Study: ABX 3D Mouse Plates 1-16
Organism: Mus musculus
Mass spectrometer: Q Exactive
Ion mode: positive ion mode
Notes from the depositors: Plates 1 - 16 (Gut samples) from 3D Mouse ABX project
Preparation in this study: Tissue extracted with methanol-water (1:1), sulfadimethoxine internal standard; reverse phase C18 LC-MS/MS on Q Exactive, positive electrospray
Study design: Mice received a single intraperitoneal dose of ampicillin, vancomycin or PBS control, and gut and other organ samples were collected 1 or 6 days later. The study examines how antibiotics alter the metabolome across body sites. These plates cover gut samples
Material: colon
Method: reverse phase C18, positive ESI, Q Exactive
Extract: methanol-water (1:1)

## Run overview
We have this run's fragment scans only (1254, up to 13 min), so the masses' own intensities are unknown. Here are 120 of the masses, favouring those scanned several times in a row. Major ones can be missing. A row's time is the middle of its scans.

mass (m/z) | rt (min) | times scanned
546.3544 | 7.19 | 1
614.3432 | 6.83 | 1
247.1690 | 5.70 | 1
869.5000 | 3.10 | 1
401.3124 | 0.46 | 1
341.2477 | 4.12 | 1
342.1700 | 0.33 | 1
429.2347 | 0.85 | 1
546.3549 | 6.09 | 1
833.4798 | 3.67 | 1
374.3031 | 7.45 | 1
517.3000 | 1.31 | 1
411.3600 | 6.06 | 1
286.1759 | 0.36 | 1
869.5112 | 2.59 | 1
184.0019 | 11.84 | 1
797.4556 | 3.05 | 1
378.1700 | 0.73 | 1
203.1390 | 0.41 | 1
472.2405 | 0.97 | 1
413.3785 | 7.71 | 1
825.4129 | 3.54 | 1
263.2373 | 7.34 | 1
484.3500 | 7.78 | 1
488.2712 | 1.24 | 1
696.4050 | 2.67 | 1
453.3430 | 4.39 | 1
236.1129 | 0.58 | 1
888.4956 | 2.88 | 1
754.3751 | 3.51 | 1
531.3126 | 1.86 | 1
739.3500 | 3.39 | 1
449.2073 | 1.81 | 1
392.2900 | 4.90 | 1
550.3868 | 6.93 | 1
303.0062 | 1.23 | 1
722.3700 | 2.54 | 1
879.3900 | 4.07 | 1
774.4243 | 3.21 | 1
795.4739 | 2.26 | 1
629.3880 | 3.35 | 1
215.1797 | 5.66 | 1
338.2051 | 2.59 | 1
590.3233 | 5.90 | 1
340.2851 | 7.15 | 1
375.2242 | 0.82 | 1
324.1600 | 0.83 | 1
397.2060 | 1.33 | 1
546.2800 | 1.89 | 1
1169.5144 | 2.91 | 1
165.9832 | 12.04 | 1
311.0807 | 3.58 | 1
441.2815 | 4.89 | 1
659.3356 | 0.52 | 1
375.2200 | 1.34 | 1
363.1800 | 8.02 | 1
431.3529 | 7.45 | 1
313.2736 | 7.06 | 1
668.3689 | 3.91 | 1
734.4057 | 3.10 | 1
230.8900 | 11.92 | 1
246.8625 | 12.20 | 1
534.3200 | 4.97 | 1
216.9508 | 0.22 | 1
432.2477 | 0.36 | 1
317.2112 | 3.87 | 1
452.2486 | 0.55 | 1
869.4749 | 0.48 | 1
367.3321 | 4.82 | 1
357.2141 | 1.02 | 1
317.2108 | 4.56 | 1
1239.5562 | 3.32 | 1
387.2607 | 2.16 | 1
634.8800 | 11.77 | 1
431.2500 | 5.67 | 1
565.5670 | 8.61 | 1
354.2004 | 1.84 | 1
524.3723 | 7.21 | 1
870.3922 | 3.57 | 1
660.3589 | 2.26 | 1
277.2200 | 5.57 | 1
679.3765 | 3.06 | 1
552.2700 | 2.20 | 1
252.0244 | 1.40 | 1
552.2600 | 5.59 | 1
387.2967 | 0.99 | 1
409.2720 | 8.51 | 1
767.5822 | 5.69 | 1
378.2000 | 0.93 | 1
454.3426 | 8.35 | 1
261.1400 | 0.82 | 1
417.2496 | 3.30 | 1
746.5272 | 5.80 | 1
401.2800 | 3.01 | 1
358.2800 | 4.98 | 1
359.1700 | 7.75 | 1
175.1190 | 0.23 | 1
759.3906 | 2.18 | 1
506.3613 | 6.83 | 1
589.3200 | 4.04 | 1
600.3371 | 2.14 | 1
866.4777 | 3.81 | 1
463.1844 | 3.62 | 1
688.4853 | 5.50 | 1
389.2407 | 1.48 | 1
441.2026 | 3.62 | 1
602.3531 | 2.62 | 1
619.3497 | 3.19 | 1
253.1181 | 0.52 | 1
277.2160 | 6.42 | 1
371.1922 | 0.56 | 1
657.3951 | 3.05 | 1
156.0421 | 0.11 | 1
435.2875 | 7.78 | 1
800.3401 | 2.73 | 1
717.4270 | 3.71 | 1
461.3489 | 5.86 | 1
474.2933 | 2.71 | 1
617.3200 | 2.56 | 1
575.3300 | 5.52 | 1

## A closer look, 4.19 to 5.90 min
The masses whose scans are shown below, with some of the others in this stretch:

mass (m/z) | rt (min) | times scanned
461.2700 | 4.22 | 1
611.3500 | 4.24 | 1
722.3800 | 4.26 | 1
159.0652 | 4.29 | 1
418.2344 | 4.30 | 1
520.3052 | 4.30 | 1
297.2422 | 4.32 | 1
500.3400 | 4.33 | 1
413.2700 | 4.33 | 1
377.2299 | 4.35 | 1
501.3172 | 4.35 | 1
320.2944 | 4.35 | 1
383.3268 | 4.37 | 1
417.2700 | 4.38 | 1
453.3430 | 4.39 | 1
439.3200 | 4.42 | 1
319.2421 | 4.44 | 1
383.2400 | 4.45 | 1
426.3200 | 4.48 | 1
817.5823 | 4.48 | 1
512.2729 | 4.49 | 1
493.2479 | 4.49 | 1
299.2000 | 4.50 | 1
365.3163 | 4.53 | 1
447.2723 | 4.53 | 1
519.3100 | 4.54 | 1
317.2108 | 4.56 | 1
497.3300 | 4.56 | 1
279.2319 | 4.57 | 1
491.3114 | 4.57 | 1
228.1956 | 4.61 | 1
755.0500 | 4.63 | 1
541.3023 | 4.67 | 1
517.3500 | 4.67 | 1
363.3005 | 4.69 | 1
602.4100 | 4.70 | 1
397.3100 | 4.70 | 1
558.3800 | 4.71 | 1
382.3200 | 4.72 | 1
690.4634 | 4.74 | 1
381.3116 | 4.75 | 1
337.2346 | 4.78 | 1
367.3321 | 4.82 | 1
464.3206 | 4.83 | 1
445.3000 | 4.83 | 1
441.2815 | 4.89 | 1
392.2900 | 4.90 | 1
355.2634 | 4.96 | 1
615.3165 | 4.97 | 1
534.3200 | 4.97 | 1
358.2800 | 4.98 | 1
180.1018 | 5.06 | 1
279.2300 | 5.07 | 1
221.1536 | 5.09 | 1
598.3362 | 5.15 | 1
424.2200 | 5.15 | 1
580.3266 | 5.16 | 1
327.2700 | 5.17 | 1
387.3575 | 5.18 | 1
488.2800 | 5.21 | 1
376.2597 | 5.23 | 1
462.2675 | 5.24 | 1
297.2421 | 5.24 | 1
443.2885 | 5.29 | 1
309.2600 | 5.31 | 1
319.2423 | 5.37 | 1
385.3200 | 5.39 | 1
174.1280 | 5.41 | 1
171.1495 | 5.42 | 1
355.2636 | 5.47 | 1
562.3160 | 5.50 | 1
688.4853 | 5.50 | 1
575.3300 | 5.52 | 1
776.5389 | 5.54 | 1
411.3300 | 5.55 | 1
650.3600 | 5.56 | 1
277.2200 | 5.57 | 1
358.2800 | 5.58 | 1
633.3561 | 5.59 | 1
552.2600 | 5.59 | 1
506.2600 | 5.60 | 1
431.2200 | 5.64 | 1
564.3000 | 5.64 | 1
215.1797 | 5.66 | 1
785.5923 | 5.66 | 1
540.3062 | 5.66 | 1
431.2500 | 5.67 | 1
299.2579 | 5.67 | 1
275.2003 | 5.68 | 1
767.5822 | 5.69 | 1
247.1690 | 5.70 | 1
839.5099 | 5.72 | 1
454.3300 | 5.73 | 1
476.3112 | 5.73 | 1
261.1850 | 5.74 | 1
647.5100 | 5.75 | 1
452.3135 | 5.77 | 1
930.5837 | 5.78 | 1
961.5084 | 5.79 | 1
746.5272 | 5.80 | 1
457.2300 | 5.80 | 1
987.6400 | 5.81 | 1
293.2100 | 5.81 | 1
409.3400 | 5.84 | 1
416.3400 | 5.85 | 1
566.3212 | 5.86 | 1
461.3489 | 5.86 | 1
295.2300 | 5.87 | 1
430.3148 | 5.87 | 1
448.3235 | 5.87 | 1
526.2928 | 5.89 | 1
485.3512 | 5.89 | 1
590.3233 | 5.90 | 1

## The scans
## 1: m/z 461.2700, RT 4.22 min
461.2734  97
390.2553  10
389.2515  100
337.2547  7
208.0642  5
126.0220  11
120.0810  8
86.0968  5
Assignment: C21H42NaO9+; most likely C21H42O9 as [M+Na]+. No structure assigned. A better scan would help confirm this.
Peak formulas, by exact mass:
m/z 461.2734 C21H42NaO9+ precursor
m/z 389.2515 C18H38NaO7+ (loss of C3H4O2)
Possible structures for C21H42O9 [M+Na]+ (probability):
CCCCCCOCCOCCOCCOCCOCCOCCOCCC(=O)O (0.31)
CC(O)COC(C)COC(C)COC(C)COC(C)COC(C)COCCC(=O)O (0.14)
other (0.55)

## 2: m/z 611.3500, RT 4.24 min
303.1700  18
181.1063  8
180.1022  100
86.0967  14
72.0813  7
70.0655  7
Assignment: Low-mass fragments fit 86.0967 C5H12N+, 72.0813 C4H10N+, 70.0655 C4H8N+. No confident formula. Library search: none.

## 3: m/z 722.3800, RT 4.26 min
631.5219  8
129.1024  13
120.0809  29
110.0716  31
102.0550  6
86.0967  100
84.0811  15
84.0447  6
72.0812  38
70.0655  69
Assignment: Low-mass fragments fit 129.1024 C6H13N2O+, 120.0809 C8H10N+, 110.0716 C5H8N3+, 102.0550 C4H8NO2+, 86.0967 C5H12N+, 84.0811 C5H10N+, 84.0447 C4H6NO+, 72.0812 C4H10N+, 70.0655 C4H8N+. No confident formula. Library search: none.

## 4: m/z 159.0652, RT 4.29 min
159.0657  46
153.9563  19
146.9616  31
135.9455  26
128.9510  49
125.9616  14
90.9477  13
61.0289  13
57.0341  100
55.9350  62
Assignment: Best ion formula, uncertain: C7H11O4+.

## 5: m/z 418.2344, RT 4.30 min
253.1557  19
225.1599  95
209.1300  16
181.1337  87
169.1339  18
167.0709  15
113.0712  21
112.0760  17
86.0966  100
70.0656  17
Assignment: Low-mass fragments fit 169.1339 C9H17N2O+, 113.0712 C5H9N2O+, 112.0760 C6H10NO+, 86.0966 C5H12N+, 70.0656 C4H8N+. No confident formula. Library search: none.

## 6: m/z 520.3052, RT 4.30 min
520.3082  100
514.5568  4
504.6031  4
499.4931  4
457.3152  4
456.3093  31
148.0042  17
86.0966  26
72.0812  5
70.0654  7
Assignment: Best ion formula, uncertain: C27H47NNaO5S+. A better scan would help confirm this.
Peak formulas, by exact mass:
m/z 520.3082 C27H47NNaO5S+ precursor
m/z 456.3093 C26H43NNaO4+ (loss of CH4OS)
m/z 148.0042 C2H7NNaO3S+
m/z 86.0966 C5H12N+
m/z 72.0812 C4H10N+
m/z 70.0654 C4H8N+

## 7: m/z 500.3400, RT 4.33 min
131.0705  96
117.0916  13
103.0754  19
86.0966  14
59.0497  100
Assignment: Low-mass fragments fit 131.0705 C6H11O3+, 117.0916 C6H13O2+, 86.0966 C5H12N+, 59.0497 C3H7O+. No confident formula. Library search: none.

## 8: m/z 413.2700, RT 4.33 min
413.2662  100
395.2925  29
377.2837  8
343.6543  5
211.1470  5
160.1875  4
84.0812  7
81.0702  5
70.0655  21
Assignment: Low-mass fragments fit 84.0812 C5H10N+, 81.0702 C6H9+, 70.0655 C4H8N+. No confident formula. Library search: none.

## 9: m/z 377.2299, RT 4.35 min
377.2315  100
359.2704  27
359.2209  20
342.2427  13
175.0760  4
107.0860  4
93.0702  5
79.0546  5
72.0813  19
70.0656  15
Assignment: Precursor loses H2O to 359.2209. Low-mass fragments fit 107.0860 C8H11+, 93.0702 C7H9+, 79.0546 C6H7+, 72.0813 C4H10N+, 70.0656 C4H8N+. No confident formula. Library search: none.

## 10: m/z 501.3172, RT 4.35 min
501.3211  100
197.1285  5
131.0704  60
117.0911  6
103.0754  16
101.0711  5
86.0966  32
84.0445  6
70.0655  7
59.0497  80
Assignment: Candidate ion formulas, none certain: C25H45N2O8+, score 0.52. If C25H45N2O8+: assigned product ions: 197.1285 C10H17N2O2+, 131.0704 C6H11O3+, 117.0911 C6H13O2+, 103.0754 C5H11O2+, 101.0711 C4H9N2O+, 86.0966 C5H12N+, 84.0445 C4H6NO+, 70.0655 C4H8N+, 59.0497 C3H7O+. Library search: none.

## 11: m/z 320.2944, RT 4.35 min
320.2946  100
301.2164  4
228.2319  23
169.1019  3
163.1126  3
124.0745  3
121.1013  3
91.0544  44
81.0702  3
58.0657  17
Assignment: C21H38NO+; most likely C21H38NO as [M]+. No structure assigned. Class: Benzene and substituted derivatives.
Peak formulas, by exact mass:
m/z 320.2946 C21H38NO+ precursor
m/z 228.2319 C14H30NO+ (loss of C7H8)
m/z 163.1126 C11H15O+ (loss of C10H23N)
m/z 121.1013 C9H13+ (loss of C12H25NO)
m/z 91.0544 C7H7+
m/z 81.0702 C6H9+
m/z 58.0657 C3H8N+

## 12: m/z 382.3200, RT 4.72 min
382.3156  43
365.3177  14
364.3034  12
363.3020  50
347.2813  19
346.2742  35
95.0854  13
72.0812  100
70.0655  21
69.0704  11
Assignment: Low-mass fragments fit 95.0854 C7H11+, 72.0812 C4H10N+, 70.0655 C4H8N+, 69.0704 C5H9+. No confident formula. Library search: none.

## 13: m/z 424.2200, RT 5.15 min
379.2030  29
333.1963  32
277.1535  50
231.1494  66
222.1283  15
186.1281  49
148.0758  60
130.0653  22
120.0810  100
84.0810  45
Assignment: Low-mass fragments fit 130.0653 C9H8N+, 120.0810 C8H10N+, 84.0810 C5H10N+. No confident formula. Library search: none.

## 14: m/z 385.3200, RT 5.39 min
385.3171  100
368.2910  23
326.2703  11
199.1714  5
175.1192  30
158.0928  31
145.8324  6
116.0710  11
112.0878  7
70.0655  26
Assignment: [M+H]+ of C20H40N4O3; a weak lead is C14:0 N-Acyl Arginine, CCCCCCCCCCCCCC(=O)NC(CCCN=C(N)N)C(=O)O or something close to it.
Peak formulas, by exact mass:
m/z 385.3171 C20H41N4O3+ precursor
m/z 368.2910 C20H38N3O3+ (loss of NH3)
m/z 326.2703 C19H36NO3+ (loss of CH5N3)
m/z 175.1192 C6H15N4O2+
m/z 158.0928 C6H12N3O2+
m/z 116.0710 C5H10NO2+
m/z 112.0878 C5H10N3+
m/z 70.0655 C4H8N+

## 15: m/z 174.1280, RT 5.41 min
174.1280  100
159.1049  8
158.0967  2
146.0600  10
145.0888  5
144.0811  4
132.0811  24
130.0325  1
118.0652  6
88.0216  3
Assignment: Likely 2,2,4-Trimethyl-1,2-dihydroquinoline, CC1=CC(C)(C)Nc2ccccc21 or a close isomer (C12H15N, [M+H]+). Class: Quinolines and derivatives.
Peak formulas, by exact mass:
m/z 174.1280 C12H16N+ precursor
m/z 159.1049 C11H13N+•
m/z 158.0967 C11H12N+ (loss of CH4)
m/z 145.0888 C10H11N+•
m/z 144.0811 C10H10N+ (loss of C2H6)
m/z 132.0811 C9H10N+ (loss of C3H6)
m/z 118.0652 C8H8N+ (loss of C4H8)
Possible structures for C12H15N [M+H]+ (probability):
2,2,4-Trimethyl-1,2-dihydroquinoline, CC1=CC(C)(C)Nc2ccccc21 (0.42)
other (0.58)

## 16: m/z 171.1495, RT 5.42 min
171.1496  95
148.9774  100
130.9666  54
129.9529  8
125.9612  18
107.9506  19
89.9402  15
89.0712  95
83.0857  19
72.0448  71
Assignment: Best ion formula, uncertain: C9H19N2O+.

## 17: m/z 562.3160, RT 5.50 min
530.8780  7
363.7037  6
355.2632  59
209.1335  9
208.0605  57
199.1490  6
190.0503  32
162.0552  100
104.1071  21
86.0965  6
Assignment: Candidate ion formulas, none certain: C34H44NO6+, score 0.64. If C34H44NO6+: fragment formulas: 355.2632 C24H35O2+, 209.1335 C16H17+, 208.0605 C10H10NO4+, 199.1490 C15H19+, 190.0503 C10H8NO3+, 162.0552 C9H8NO2+, 104.1071 C5H14NO+, 86.0965 C5H12N+. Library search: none.

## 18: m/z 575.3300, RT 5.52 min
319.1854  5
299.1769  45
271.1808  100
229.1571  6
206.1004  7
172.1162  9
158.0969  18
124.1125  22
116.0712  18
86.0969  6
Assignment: Low-mass fragments fit 158.0969 C11H12N+, 124.1125 C8H14N+, 116.0712 C5H10NO2+, 86.0969 C5H12N+. No confident formula. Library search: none.

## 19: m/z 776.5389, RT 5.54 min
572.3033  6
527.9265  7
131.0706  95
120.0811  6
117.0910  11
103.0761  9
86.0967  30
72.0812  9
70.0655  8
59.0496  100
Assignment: Low-mass fragments fit 131.0706 C6H11O3+, 120.0811 C8H10N+, 103.0761 C5H11O2+, 86.0967 C5H12N+, 72.0812 C4H10N+, 70.0655 C4H8N+, 59.0496 C3H7O+. No confident formula. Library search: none.

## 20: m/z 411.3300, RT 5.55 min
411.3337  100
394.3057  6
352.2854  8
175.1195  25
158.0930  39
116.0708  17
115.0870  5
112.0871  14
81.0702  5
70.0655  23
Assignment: Low-mass fragments fit 116.0708 C5H10NO2+, 115.0870 C5H11N2O+, 112.0871 C5H10N3+, 81.0702 C6H9+, 70.0655 C4H8N+. No confident formula. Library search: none.

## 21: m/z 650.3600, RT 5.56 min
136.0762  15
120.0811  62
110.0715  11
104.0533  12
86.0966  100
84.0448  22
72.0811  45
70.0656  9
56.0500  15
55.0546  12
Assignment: Low-mass fragments fit 136.0762 C8H10NO+, 120.0811 C8H10N+, 110.0715 C5H8N3+, 86.0966 C5H12N+, 84.0448 C4H6NO+, 72.0811 C4H10N+, 70.0656 C4H8N+, 56.0500 C3H6N+, 55.0546 C4H7+. No confident formula. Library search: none.

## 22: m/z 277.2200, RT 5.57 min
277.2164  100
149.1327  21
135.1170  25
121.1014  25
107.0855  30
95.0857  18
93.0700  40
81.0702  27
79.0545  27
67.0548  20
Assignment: Low-mass fragments fit 67.0548 C5H7+. Candidate ion formulas, none certain: C15H33O2S+, score 0.16. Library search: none.

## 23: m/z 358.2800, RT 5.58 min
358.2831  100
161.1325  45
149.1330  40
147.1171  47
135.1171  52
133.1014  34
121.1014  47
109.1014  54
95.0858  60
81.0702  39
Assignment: Low-mass fragments fit 149.1330 C11H17+, 147.1171 C11H15+, 135.1171 C10H15+, 133.1014 C10H13+, 121.1014 C9H13+, 109.1014 C8H13+, 95.0858 C7H11+, 81.0702 C6H9+. No confident formula. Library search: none.

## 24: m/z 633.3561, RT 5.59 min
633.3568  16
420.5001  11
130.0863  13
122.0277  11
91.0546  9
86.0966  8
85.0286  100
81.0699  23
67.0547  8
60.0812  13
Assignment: Low-mass fragments fit 91.0546 C7H7+, 86.0966 C5H12N+, 85.0286 C4H5O2+, 81.0699 C6H9+, 67.0547 C5H7+, 60.0812 C3H10N+. Candidate ion formulas, none certain: C34H53N2O7S+, score 0.15. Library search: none.

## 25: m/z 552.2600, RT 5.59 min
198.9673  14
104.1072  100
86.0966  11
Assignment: Low-mass fragments fit 104.1072 C5H14NO+, 86.0966 C5H12N+. Candidate ion formulas, none certain: C26H43NNaO8S+, score 0.45. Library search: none.

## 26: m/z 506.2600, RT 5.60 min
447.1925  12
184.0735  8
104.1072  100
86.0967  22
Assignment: Low-mass fragments fit 104.1072 C5H14NO+, 86.0967 C5H12N+. Candidate ion formulas, none certain: C23H40NO11+, score 0.73. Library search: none.

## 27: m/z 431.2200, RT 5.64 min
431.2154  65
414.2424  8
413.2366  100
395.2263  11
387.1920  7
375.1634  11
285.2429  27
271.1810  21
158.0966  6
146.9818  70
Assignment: Low-mass fragments fit 158.0966 C11H12N+. No confident formula. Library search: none.

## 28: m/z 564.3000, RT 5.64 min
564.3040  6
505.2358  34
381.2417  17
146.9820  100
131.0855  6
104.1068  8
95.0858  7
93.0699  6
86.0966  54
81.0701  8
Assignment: Low-mass fragments fit 131.0855 C10H11+, 104.1068 C5H14NO+, 95.0858 C7H11+, 93.0699 C7H9+, 86.0966 C5H12N+, 81.0701 C6H9+. No confident formula. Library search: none.

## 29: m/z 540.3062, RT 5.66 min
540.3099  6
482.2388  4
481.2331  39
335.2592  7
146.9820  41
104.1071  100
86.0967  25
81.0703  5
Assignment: Tentatively the lipid LPC 18:3 (C26H48NO7P, [M+Na]+).
Peak formulas, by exact mass:
m/z 540.3099 C26H48NNaO7P+ precursor
m/z 481.2331 C23H39NaO7P+ (loss of C3H9N)
m/z 335.2592 C21H35O3+
m/z 146.9820 C2H5NaO4P+
m/z 104.1071 C5H14NO+
m/z 86.0967 C5H12N+
m/z 81.0703 C6H9+

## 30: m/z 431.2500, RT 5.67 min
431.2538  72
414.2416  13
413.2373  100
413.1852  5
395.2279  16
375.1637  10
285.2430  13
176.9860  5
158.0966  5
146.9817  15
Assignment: Precursor loses 2 H2O to 395.2279. Low-mass fragments fit 158.0966 C11H12N+. No confident formula. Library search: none.

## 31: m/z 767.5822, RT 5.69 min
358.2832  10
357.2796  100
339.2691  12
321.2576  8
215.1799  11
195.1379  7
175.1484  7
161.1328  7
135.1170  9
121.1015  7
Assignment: [M+H]+ of C48H78O7; a weak lead is CC(CCC(=O)OC1CCC2(C)C(CCC3C2CC(O)C2(C)C(C(C)CCC(=O)O)CCC32)C1)C1CCC2C3CCC4CC(O)CCC4(C)C3CC(O)C12C or something close to it.
Peak formulas, by exact mass:
m/z 357.2796 C24H37O2+
m/z 339.2691 C24H35O+
m/z 321.2576 C24H33+
m/z 215.1799 C16H23+
m/z 195.1379 C12H19O2+
m/z 175.1484 C13H19+
m/z 161.1328 C12H17+
m/z 135.1170 C10H15+
m/z 121.1015 C9H13+

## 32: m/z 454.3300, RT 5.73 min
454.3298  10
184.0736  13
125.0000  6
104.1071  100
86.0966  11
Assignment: Probably LPC O-14:0, C22H48NO6P, as [M+H]+.
Peak formulas, by exact mass:
m/z 454.3298 C22H49NO6P+ precursor
m/z 184.0736 C5H15NO4P+
m/z 125.0000 C2H6O4P+
m/z 104.1071 C5H14NO+
m/z 86.0966 C5H12N+

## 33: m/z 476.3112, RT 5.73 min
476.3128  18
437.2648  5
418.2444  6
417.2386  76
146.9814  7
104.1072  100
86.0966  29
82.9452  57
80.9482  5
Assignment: Elutes with scan 32, and together they fit one molecule, C22H48NO6P, as [M+H]+ there and [M+Na]+ here. Probably LPC O-14:0, C22H48NO6P, as [M+Na]+.
Peak formulas, by exact mass:
m/z 476.3128 C22H48NNaO6P+ precursor
m/z 417.2386 C19H39NaO6P+ (loss of C3H9N)
m/z 146.9814 C2H5NaO4P+
m/z 104.1072 C5H14NO+
m/z 86.0966 C5H12N+

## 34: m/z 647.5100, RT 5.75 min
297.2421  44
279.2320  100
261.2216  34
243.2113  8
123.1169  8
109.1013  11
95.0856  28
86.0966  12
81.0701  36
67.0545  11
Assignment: Low-mass fragments fit 123.1169 C9H15+, 109.1013 C8H13+, 95.0856 C7H11+, 86.0966 C5H12N+, 81.0701 C6H9+, 67.0545 C5H7+. No confident formula. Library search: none.

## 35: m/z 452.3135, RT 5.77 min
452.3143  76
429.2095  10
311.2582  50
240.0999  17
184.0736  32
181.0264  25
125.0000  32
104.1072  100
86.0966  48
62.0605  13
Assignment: C22H47NO6P+; most likely C22H46NO6P as [M+H]+. No structure assigned.
Peak formulas, by exact mass:
m/z 452.3143 C22H47NO6P+ precursor
m/z 311.2582 C19H35O3+
m/z 240.0999 C8H19NO5P+
m/z 184.0736 C5H15NO4P+
m/z 181.0264 C5H10O5P+
m/z 125.0000 C2H6O4P+
m/z 104.1072 C5H14NO+
m/z 86.0966 C5H12N+
m/z 62.0605 C2H8NO+

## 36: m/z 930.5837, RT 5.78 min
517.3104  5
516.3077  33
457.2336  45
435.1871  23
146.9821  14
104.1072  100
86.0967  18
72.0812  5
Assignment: Low-mass fragments fit 104.1072 C5H14NO+, 86.0967 C5H12N+. No confident formula. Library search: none.

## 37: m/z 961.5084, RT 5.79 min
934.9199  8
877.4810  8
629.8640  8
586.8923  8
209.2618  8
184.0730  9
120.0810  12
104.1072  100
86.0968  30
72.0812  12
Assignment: Low-mass fragments fit 120.0810 C8H10N+, 104.1072 C5H14NO+, 86.0968 C5H12N+, 72.0812 C4H10N+. No confident formula. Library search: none.

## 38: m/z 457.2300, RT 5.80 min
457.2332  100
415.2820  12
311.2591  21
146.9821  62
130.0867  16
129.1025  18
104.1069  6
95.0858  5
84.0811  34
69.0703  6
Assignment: Low-mass fragments fit 130.0867 C6H12NO2+, 129.1025 C6H13N2O+, 104.1069 C5H14NO+, 95.0858 C7H11+, 84.0811 C5H10N+, 69.0703 C5H9+. No confident formula. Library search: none.

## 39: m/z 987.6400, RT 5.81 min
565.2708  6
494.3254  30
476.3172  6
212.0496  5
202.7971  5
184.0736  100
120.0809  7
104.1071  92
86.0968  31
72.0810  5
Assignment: Best ion formula, uncertain: C48H97N2O14P2+.
Peak formulas, by exact mass:
m/z 476.3172 C31H42NO3+
m/z 184.0736 C5H15NO4P+
m/z 120.0809 C8H10N+
m/z 104.1071 C5H14NO+
m/z 86.0968 C5H12N+
m/z 72.0810 C4H10N+

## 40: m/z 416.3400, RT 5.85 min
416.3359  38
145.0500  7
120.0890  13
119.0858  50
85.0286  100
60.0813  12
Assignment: Low-mass fragments fit 119.0858 C9H11+, 85.0286 C4H5O2+, 60.0813 C3H10N+. No confident formula. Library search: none.

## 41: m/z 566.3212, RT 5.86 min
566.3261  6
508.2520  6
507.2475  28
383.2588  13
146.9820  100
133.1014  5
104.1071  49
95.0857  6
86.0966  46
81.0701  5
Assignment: C28H50NNaO7P+; most likely C28H50NO7P as [M+Na]+. No structure assigned.
Peak formulas, by exact mass:
m/z 566.3261 C28H50NNaO7P+ precursor
m/z 507.2475 C25H41NaO7P+ (loss of C3H9N)
m/z 383.2588 C25H35O3+
m/z 146.9820 C2H5NaO4P+
m/z 133.1014 C10H13+
m/z 104.1071 C5H14NO+
m/z 95.0857 C7H11+
m/z 86.0966 C5H12N+
m/z 81.0701 C6H9+

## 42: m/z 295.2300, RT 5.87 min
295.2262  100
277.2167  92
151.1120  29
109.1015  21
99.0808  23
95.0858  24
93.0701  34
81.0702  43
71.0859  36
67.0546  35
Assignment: Low-mass fragments fit 95.0858 C7H11+, 93.0701 C7H9+, 81.0702 C6H9+, 71.0859 C5H11+, 67.0546 C5H7+. No confident formula. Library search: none.

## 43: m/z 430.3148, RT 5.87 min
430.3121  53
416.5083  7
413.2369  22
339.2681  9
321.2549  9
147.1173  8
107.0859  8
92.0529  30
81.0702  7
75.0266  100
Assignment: C27H44NOS+; most likely C27H47NO3S as [M+H-2H2O]+. No structure assigned. A better scan would help confirm this.
Peak formulas, by exact mass:
m/z 430.3121 C27H44NOS+ precursor
m/z 339.2681 C24H35O+ (loss of C3H9NS)
m/z 147.1173 C11H15+
m/z 107.0859 C8H11+
m/z 92.0529 C3H10NS+
m/z 81.0702 C6H9+
m/z 75.0266 C3H7S+
Possible structures for C27H47NO3S [M+H-2H2O]+ (probability):
CSCCNC(=O)CCC(C)C1CCC2C3C(O)CC4CC(O)CCC4(C)C3CCC12C (0.17)
CSCCNC(=O)CCC(C)C1CCC2C3CC(O)C4CC(O)CCC4(C)C3CCC12C (in silico) (0.08)
CSCCNC(=O)CCC(C)C1CCC2C3CCC4CC(O)CCC4(C)C3CC(O)C12C (0.03)
other (0.72)

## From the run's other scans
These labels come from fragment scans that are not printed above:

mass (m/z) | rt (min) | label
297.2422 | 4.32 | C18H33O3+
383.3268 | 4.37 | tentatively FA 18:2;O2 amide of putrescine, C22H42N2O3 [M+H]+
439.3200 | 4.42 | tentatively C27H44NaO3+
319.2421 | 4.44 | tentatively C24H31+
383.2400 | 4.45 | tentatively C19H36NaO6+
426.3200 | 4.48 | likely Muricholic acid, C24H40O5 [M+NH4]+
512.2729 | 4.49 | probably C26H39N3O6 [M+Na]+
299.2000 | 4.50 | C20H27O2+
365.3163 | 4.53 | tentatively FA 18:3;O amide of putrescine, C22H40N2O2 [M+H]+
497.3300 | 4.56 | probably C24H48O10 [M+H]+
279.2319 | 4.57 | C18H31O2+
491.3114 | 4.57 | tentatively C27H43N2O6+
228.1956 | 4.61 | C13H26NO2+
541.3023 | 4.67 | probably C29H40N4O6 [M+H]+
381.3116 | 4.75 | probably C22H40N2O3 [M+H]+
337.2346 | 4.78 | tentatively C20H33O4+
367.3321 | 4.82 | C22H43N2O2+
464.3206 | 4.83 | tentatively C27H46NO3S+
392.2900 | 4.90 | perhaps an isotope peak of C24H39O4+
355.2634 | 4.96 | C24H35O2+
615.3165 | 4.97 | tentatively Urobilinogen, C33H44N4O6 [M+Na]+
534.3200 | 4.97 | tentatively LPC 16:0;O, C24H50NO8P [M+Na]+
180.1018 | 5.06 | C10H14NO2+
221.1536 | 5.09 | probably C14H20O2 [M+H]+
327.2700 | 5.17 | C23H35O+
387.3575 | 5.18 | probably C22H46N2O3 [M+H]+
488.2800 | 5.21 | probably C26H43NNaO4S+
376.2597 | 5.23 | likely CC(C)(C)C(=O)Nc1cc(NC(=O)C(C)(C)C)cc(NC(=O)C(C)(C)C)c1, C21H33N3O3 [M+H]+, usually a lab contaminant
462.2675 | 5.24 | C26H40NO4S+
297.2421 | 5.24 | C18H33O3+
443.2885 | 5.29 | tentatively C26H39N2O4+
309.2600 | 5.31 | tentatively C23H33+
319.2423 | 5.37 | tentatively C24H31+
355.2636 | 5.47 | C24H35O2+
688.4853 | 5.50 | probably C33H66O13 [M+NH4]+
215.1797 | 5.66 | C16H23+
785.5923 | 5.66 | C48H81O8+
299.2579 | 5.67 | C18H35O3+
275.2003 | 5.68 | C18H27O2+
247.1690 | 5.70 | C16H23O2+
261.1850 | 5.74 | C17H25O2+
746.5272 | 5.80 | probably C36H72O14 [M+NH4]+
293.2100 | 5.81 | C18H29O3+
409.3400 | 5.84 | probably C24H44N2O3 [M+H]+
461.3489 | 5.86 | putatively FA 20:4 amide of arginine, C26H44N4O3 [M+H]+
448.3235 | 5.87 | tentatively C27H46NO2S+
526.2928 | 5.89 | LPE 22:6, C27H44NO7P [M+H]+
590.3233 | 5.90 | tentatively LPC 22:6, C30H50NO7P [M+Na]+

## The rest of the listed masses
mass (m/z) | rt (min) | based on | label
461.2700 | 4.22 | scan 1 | probably C21H42O9 [M+Na]+
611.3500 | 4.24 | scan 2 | unassigned
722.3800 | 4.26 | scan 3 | unassigned
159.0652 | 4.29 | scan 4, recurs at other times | tentatively C7H11O4+ (perhaps background, or a peak's tail)
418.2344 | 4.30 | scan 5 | unassigned
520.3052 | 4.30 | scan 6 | tentatively C27H47NNaO5S+
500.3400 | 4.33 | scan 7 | unassigned
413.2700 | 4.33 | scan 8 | unassigned
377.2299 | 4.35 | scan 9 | unassigned
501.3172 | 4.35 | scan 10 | unassigned
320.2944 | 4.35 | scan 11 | probably C21H38NO [M]+
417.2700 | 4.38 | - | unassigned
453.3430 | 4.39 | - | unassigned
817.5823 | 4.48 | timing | probably [2M+H]+ of the molecule that gives 426.3200 (likely Muricholic acid)
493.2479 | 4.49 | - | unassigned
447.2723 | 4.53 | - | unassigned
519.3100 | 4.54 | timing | probably [M+Na]+ of the molecule that gives 497.3300 (C24H48O10)
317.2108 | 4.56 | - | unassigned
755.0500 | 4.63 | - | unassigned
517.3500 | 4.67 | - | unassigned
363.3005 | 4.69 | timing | probably [M+H-H2O]+ of the molecule that gives 381.3116 (C22H40N2O3)
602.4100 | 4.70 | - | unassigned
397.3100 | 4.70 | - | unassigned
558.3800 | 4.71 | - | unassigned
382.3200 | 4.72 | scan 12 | unassigned
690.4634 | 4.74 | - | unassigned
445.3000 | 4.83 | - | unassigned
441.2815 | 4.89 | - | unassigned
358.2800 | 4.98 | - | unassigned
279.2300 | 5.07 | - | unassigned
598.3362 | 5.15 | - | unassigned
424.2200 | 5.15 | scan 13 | unassigned
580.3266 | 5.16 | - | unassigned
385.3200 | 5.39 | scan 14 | tentatively C14:0 N-Acyl Arginine or an isomer, C20H40N4O3 [M+H]+
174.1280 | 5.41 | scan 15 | likely 2,2,4-Trimethyl-1,2-dihydroquinoline or an isomer, C12H15N [M+H]+, usually a lab contaminant
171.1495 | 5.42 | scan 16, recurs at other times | tentatively C9H19N2O+ (perhaps background, or a peak's tail)
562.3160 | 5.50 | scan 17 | unassigned
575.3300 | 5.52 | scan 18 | unassigned
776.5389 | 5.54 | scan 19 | unassigned
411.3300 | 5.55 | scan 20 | unassigned
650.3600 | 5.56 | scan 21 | unassigned
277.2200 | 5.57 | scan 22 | unassigned
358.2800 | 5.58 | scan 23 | unassigned
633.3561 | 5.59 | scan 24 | unassigned
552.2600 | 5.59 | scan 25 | unassigned
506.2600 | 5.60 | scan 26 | unassigned
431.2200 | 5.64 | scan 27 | unassigned
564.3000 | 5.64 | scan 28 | unassigned
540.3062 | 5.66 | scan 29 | tentatively LPC 18:3, C26H48NO7P [M+Na]+
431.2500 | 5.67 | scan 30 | unassigned
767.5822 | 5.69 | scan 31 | tentatively CC(CCC(=O)OC1CCC2(C)C(CCC3C2CC(O)C2(C)C(C(C)CCC(=O)O)CCC32)C1)C1CCC2C3CCC4CC(O)CCC4(C)C3CC(O)C12C or an isomer, C48H78O7 [M+H]+
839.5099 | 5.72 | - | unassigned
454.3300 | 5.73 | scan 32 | likely LPC O-14:0, C22H48NO6P [M+H]+
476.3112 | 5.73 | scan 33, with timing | probably [M+Na]+ of the molecule that gives 454.3300 (likely LPC O-14:0)
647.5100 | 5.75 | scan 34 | unassigned
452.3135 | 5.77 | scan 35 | probably C22H46NO6P [M+H]+
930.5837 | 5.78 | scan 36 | unassigned
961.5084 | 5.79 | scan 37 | unassigned
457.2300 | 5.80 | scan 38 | unassigned
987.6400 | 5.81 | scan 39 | tentatively C48H97N2O14P2+
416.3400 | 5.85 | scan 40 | unassigned
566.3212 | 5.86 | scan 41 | probably C28H50NO7P [M+Na]+
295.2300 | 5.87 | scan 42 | unassigned
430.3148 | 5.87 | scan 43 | probably C27H47NO3S [M+H-2H2O]+
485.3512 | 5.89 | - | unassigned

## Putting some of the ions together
- At 4.48 min, 2 masses probably come from one molecule, likely Muricholic acid (C24H40O5): 426.3200 [M+NH4]+ and 817.5823 [2M+H]+.
- At 4.56 min, 2 masses probably come from one molecule, C24H48O10: 497.3300 [M+H]+ and 519.3100 [M+Na]+.
- At 4.75 min, 2 masses probably come from one molecule, C22H40N2O3: 381.3116 [M+H]+ and 363.3005 [M+H-H2O]+.
- At 5.73 min, 2 masses probably come from one molecule, likely LPC O-14:0 (C22H48NO6P): 454.3300 [M+H]+ and 476.3112 [M+Na]+.